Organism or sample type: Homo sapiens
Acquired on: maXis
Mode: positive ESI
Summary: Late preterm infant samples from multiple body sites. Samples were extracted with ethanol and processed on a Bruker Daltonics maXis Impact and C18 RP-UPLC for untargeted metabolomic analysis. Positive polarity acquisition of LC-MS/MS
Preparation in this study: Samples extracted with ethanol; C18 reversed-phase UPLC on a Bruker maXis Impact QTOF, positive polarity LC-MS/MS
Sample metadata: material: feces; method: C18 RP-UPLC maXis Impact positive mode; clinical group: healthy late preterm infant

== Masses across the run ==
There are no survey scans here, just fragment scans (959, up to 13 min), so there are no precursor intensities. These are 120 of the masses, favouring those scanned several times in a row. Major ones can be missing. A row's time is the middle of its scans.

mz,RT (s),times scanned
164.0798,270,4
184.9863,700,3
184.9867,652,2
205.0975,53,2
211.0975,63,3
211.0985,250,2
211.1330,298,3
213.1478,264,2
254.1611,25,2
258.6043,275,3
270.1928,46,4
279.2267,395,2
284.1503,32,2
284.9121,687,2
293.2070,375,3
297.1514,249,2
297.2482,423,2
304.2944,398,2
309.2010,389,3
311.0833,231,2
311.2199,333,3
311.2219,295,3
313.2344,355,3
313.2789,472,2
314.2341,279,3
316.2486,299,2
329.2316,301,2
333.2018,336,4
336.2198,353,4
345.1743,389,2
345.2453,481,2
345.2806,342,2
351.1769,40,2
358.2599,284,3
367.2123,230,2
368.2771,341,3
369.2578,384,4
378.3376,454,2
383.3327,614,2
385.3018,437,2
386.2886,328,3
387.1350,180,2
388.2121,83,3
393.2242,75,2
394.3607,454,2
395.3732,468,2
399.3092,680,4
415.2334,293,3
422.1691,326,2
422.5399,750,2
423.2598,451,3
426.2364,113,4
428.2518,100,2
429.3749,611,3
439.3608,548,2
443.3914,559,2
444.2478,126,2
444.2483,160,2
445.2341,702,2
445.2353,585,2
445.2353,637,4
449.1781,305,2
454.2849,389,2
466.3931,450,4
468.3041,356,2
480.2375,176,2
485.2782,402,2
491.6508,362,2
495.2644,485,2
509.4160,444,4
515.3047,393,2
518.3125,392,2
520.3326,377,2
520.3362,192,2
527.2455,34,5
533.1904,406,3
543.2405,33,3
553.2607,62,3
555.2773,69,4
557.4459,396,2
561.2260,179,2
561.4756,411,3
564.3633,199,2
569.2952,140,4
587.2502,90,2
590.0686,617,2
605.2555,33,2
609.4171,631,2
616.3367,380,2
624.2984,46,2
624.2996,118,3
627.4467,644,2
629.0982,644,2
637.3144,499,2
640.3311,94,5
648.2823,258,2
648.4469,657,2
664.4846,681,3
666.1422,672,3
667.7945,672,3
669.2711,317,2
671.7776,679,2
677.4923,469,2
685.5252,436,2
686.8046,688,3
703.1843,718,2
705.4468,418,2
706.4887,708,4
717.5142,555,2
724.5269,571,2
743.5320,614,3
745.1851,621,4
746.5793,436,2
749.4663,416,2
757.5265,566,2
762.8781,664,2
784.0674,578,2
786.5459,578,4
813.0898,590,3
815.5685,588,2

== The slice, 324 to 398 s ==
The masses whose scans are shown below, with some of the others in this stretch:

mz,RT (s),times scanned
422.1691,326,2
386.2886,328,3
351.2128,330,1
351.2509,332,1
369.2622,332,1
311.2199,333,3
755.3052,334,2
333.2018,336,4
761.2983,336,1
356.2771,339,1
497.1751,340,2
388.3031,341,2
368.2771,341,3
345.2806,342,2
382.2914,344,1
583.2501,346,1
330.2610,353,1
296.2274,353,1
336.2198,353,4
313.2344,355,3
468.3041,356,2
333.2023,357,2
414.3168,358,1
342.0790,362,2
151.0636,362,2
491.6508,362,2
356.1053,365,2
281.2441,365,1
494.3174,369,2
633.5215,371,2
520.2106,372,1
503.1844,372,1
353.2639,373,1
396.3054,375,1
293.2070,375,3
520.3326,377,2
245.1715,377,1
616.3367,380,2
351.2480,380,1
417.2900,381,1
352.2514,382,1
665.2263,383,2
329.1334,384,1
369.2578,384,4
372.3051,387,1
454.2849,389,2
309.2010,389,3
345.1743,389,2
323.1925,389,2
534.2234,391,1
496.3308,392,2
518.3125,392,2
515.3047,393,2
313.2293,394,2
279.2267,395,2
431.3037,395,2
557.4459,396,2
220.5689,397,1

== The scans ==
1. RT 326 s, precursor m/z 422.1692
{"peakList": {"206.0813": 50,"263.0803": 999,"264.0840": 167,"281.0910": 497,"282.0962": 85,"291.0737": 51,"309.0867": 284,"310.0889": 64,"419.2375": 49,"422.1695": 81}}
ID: Ion C23H24N3O5+, likely [M+H]+ of C23H23N3O5; structure open. This scan alone may not settle the call.
Ranked candidates for C23H23N3O5 [M+H]+: CC(C)CC(NC(=O)c1cc2c([nH]c3ccccc32)c(-c2ccc(CO)o2)n1)C(=O)O (in silico) 9%; CCC(C)C(NC(=O)c1cc2c([nH]c3ccccc32)c(-c2ccc(CO)o2)n1)C(=O)O (in silico) 7%; not listed 84%
Peak formulas, by exact mass: 206.0813 C11H12NO3+; 281.0910 C16H13N2O3+; 309.0867 C17H13N2O4+; 422.1695 C23H24N3O5+ precursor

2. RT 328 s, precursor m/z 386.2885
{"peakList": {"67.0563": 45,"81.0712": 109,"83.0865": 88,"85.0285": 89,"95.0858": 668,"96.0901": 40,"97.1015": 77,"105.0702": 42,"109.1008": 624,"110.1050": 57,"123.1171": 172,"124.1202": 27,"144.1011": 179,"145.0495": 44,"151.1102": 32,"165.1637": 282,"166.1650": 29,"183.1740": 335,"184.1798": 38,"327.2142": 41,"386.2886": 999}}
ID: Ion formula C21H40NO5+; adduct and structure open.
Peak formulas, by exact mass: 81.0712 C6H9+; 83.0865 C6H11+; 85.0285 C4H5O2+; 95.0858 C7H11+; 97.1015 C7H13+; 105.0702 C8H9+; 109.1008 C8H13+; 123.1171 C9H15+; 145.0495 C6H9O4+; 165.1637 C12H21+; 183.1740 C12H23O+; 386.2886 C21H40NO5+ precursor

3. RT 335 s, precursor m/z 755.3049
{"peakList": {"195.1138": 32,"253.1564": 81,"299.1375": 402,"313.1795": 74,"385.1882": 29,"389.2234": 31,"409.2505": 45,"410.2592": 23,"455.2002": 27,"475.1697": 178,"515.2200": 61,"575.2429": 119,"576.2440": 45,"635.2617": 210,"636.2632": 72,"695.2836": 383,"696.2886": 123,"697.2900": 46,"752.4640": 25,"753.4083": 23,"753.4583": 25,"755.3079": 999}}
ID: Precursor loses C2H4O2 to 695.2836, C6H12O6 to 575.2429.

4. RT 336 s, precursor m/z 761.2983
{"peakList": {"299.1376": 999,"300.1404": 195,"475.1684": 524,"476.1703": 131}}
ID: [M+H]+ of C39H44N4O12; a weak lead is Bilirubin glucuronide, C=CC1=C(C)C(=Cc2[nH]c(Cc3[nH]c(C=C4NC(=O)C(C)=C4C=C)c(C)c3CCC(=O)O)c(CCC(=O)OC3OC(C(=O)O)C(O)C(O)C3O)c2C)NC1=O or something close to it. Class: Tetrapyrroles and derivatives.
Ranked candidates for C39H44N4O12 [M+H]+: Bilirubin glucuronide, C=CC1=C(C)C(=Cc2[nH]c(Cc3[nH]c(C=C4NC(=O)C(C)=C4C=C)c(C)c3CCC(=O)O)c(CCC(=O)OC3OC(C(=O)O)C(O)C(O)C3O)c2C)NC1=O 23%; mono(glucosyluronic acid)bilirubin, C=CC1=C(C)C(=Cc2[nH]c(Cc3[nH]c(C=C4NC(=O)C(C)=C4C=C)c(C)c3CCC(=O)OC3OC(C(=O)O)C(O)C(O)C3O)c(CCC(=O)O)c2C)NC1=O 21%; C=CC1=C(C)C(=Cc2[nH]c(Cc3[nH]c(C=C4NC(=O)C(C)=C4C=C)c(C)c3CCC(=O)O)c(CCC(=O)OC3C(O)C(O)OC(C(=O)O)C3O)c2C)NC1=O 3%; C=CC1=C(C)C(=Cc2[nH]c(Cc3[nH]c(C=C4NC(=O)C(C)=C4C=C)c(C)c3CCC(=O)O)c(CCC(=O)OC3C(O)OC(C(=O)O)C(O)C3O)c2C)NC1=O 3%; not listed 50%

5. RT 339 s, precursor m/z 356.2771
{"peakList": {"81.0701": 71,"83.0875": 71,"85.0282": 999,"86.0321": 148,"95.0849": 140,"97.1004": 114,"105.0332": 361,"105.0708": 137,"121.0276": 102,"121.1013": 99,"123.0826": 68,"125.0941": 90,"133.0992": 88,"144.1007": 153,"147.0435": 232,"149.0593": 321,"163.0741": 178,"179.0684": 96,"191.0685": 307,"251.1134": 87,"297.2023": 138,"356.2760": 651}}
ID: Precursor loses C3H9N to 297.2023. By mass alone: 123.0826 C8H11O+, 105.0708 C8H9+, 97.1004 C7H13+.

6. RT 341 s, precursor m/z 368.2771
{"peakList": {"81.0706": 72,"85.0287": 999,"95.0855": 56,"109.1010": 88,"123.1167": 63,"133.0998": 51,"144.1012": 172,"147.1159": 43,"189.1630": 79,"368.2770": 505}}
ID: By mass alone: 85.0287 C4H5O2+, 81.0706 C6H9+.

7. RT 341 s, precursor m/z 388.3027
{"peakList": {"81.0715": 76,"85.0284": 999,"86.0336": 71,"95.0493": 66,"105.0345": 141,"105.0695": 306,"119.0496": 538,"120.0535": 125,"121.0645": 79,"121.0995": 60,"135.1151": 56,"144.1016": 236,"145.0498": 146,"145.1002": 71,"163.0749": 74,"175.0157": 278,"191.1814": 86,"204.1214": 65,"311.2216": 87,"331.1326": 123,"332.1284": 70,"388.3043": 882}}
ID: By mass alone: 81.0715 C6H9+.

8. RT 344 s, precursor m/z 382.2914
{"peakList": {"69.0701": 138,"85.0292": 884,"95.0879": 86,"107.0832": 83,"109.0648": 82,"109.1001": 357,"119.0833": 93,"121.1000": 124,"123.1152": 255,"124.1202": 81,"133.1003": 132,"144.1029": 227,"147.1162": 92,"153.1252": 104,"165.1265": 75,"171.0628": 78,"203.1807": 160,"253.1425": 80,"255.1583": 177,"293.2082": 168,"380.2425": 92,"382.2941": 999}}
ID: By mass alone: 85.0292 C4H5O2+, 69.0701 C5H9+.

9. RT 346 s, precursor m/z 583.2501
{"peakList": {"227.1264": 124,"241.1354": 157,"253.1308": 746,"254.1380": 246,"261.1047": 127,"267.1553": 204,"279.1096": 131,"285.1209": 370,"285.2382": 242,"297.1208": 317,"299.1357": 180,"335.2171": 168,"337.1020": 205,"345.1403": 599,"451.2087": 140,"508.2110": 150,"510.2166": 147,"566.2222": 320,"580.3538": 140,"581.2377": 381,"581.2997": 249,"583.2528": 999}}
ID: Tentative formulas, best first: C27H39N2O12+, score 0.14. Precursor loses NH3 to 566.2222, C5H8O4 to 451.2087.

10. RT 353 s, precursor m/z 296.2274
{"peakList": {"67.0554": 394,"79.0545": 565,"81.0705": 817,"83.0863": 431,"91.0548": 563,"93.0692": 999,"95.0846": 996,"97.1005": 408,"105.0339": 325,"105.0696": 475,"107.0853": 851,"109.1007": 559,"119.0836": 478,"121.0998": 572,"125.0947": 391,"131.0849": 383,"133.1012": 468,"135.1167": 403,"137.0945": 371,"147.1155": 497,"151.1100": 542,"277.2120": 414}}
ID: By mass alone: 91.0548 C7H7+, 83.0863 C6H11+, 81.0705 C6H9+, 79.0545 C6H7+, 67.0554 C5H7+. Possible markers: 91.0548 (benzyl or tropylium).

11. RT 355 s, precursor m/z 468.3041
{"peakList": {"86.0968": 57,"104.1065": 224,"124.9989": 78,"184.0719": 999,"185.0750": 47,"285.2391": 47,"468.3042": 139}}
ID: By mass alone: 104.1065 C5H14NO+, 86.0968 C5H12N+. Possible markers: 104.1065 (choline).

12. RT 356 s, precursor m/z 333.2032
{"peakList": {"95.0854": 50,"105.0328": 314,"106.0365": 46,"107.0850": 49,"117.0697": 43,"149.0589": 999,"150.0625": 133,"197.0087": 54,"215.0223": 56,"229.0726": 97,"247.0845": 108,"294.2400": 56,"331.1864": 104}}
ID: Ion formula probably C18H30NaO4+. Another ion of the same compound would help confirm this.
Peak formulas, by exact mass: 95.0854 C7H11+; 117.0697 C9H9+; 149.0589 C7H10NaO2+

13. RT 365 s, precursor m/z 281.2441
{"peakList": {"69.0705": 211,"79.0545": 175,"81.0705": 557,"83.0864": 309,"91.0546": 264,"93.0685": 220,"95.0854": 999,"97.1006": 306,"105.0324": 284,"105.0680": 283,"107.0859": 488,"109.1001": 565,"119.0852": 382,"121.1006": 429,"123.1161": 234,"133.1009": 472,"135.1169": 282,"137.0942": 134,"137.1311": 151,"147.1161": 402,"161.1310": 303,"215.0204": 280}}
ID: By mass alone: 81.0705 C6H9+, 79.0545 C6H7+, 69.0705 C5H9+.

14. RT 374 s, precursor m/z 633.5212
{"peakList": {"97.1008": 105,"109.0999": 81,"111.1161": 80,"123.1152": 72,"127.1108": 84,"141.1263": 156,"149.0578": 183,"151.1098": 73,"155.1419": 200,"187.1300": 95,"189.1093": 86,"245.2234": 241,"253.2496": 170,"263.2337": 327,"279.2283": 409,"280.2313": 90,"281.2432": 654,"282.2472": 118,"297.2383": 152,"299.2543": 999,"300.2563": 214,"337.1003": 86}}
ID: By mass alone: 111.1161 C8H15+, 97.1008 C7H13+.

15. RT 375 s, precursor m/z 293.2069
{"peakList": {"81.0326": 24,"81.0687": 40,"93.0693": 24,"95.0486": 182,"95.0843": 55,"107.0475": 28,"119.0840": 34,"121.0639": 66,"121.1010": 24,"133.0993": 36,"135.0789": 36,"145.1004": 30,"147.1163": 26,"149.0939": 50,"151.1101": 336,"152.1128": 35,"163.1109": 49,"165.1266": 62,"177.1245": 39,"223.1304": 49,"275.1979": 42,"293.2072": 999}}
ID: Precursor loses H2O to 275.1979.

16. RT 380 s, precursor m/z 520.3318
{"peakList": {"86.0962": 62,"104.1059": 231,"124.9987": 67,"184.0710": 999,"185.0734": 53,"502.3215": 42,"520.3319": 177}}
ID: Ion formula probably C24H50NNaO7P+. The selected precursor is its M+2 isotope peak.

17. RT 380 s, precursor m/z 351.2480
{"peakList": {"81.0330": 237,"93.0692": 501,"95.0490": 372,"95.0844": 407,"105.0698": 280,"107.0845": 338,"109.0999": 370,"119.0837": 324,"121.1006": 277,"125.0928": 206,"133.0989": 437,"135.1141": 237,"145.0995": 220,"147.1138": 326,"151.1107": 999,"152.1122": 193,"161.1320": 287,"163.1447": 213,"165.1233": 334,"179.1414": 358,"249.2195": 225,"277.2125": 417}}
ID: By mass alone: 165.1233 C6H17N2O3+.

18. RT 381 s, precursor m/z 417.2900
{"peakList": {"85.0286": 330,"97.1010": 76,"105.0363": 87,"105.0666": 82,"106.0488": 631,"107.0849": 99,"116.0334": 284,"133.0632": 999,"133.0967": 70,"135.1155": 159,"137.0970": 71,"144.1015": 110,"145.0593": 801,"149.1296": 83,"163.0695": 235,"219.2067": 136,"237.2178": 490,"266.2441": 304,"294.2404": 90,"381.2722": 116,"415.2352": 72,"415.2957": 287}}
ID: By mass alone: 133.0967 C5H13N2O2+, 116.0334 C4H6NO3+, 97.1010 C7H13+.

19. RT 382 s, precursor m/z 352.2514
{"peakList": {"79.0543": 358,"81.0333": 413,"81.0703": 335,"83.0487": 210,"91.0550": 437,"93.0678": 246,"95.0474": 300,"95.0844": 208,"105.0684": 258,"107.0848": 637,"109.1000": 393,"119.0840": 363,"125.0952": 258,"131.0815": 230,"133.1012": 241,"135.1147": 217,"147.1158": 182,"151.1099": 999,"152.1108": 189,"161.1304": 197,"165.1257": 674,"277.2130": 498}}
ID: Ion formula C20H34NO4+; adduct and structure open.

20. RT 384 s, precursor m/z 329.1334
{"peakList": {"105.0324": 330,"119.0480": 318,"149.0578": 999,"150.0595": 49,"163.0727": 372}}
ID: Tentative formulas, best first: C12H22N2NaO7+, score 0.17.

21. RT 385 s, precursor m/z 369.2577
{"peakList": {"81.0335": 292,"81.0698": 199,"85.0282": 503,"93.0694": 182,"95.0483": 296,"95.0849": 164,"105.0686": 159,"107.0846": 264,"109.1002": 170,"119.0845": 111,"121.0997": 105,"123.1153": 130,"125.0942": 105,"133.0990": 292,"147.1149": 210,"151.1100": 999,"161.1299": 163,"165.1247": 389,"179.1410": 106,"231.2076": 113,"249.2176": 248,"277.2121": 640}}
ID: Unassigned.

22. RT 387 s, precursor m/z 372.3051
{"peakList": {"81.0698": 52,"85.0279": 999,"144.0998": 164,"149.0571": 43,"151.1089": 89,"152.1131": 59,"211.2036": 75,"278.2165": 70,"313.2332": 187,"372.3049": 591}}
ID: Tentative formulas, best first: C21H43NO2P+, score 0.12. Precursor loses C3H9N to 313.2332.

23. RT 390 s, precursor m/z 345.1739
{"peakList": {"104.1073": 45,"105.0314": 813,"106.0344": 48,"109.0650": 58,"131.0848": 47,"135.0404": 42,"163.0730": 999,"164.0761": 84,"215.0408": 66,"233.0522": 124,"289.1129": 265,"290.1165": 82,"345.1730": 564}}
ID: Ion formula probably C20H25O5+. The call may need more than this one scan. Some main peaks are unassigned, so the spectrum may be mixed.

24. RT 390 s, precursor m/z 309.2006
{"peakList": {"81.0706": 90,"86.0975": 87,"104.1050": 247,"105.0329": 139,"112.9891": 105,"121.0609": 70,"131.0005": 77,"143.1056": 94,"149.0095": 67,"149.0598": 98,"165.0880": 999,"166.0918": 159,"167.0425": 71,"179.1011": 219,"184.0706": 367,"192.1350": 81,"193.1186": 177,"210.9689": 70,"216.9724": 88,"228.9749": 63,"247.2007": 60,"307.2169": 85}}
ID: By mass alone: 86.0975 C5H12N+, 81.0706 C6H9+.

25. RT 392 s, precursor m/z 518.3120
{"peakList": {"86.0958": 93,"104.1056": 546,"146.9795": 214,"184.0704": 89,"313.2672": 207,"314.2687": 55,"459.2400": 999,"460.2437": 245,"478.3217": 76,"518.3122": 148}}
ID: Precursor loses C3H9N to 459.2400. By mass alone: 86.0958 C5H12N+.

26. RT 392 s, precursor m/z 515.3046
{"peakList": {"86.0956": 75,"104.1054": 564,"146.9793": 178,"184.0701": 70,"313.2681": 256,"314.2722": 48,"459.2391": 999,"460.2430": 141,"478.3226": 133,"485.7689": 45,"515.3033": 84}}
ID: Precursor loses C4H8 to 459.2391. By mass alone: 86.0956 C5H12N+.

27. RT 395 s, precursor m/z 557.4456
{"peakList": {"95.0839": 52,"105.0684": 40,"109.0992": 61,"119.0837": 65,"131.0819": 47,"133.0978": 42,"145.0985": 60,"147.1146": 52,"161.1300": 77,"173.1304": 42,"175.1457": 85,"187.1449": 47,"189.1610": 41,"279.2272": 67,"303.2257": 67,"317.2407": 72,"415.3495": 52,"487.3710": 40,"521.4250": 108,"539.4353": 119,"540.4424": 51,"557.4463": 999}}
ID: The ion at 279.2272 would be the monomer if this is a proton-bound dimer. Precursor loses H2O to 539.4353, 2 H2O to 521.4250.

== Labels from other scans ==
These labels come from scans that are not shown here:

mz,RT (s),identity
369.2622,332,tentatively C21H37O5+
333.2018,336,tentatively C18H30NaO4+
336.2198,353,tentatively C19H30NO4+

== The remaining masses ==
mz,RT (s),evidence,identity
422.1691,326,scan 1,probably C23H23N3O5 [M+H]+
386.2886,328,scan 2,C21H40NO5+
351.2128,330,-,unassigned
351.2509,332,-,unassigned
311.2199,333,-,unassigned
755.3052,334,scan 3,unassigned
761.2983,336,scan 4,"tentatively Bilirubin glucuronide or an isomer, C39H44N4O12 [M+H]+"
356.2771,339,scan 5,unassigned
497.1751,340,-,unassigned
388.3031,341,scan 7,unassigned
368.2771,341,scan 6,unassigned
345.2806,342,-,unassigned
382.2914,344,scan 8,unassigned
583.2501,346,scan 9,unassigned
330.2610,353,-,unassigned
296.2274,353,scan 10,unassigned
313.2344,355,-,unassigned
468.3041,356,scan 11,unassigned
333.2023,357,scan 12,tentatively C18H30NaO4+
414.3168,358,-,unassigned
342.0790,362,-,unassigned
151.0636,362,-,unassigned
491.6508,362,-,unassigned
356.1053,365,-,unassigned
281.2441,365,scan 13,unassigned
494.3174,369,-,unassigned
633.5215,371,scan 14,unassigned
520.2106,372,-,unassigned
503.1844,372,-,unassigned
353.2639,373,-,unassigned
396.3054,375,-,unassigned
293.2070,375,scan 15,unassigned
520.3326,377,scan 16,perhaps an isotope peak of C24H50NNaO7P+
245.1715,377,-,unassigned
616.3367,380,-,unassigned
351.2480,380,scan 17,unassigned
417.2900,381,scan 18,unassigned
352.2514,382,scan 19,probably C20H34NO4+
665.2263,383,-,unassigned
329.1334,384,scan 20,unassigned
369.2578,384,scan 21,unassigned
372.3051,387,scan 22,unassigned
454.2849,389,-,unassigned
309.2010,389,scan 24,unassigned
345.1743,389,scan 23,tentatively C20H25O5+ (the spectrum may be mixed)
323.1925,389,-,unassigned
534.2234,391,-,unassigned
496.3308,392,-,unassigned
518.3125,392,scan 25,unassigned
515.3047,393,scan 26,unassigned
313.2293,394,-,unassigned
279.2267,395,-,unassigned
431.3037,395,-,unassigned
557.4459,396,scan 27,unassigned
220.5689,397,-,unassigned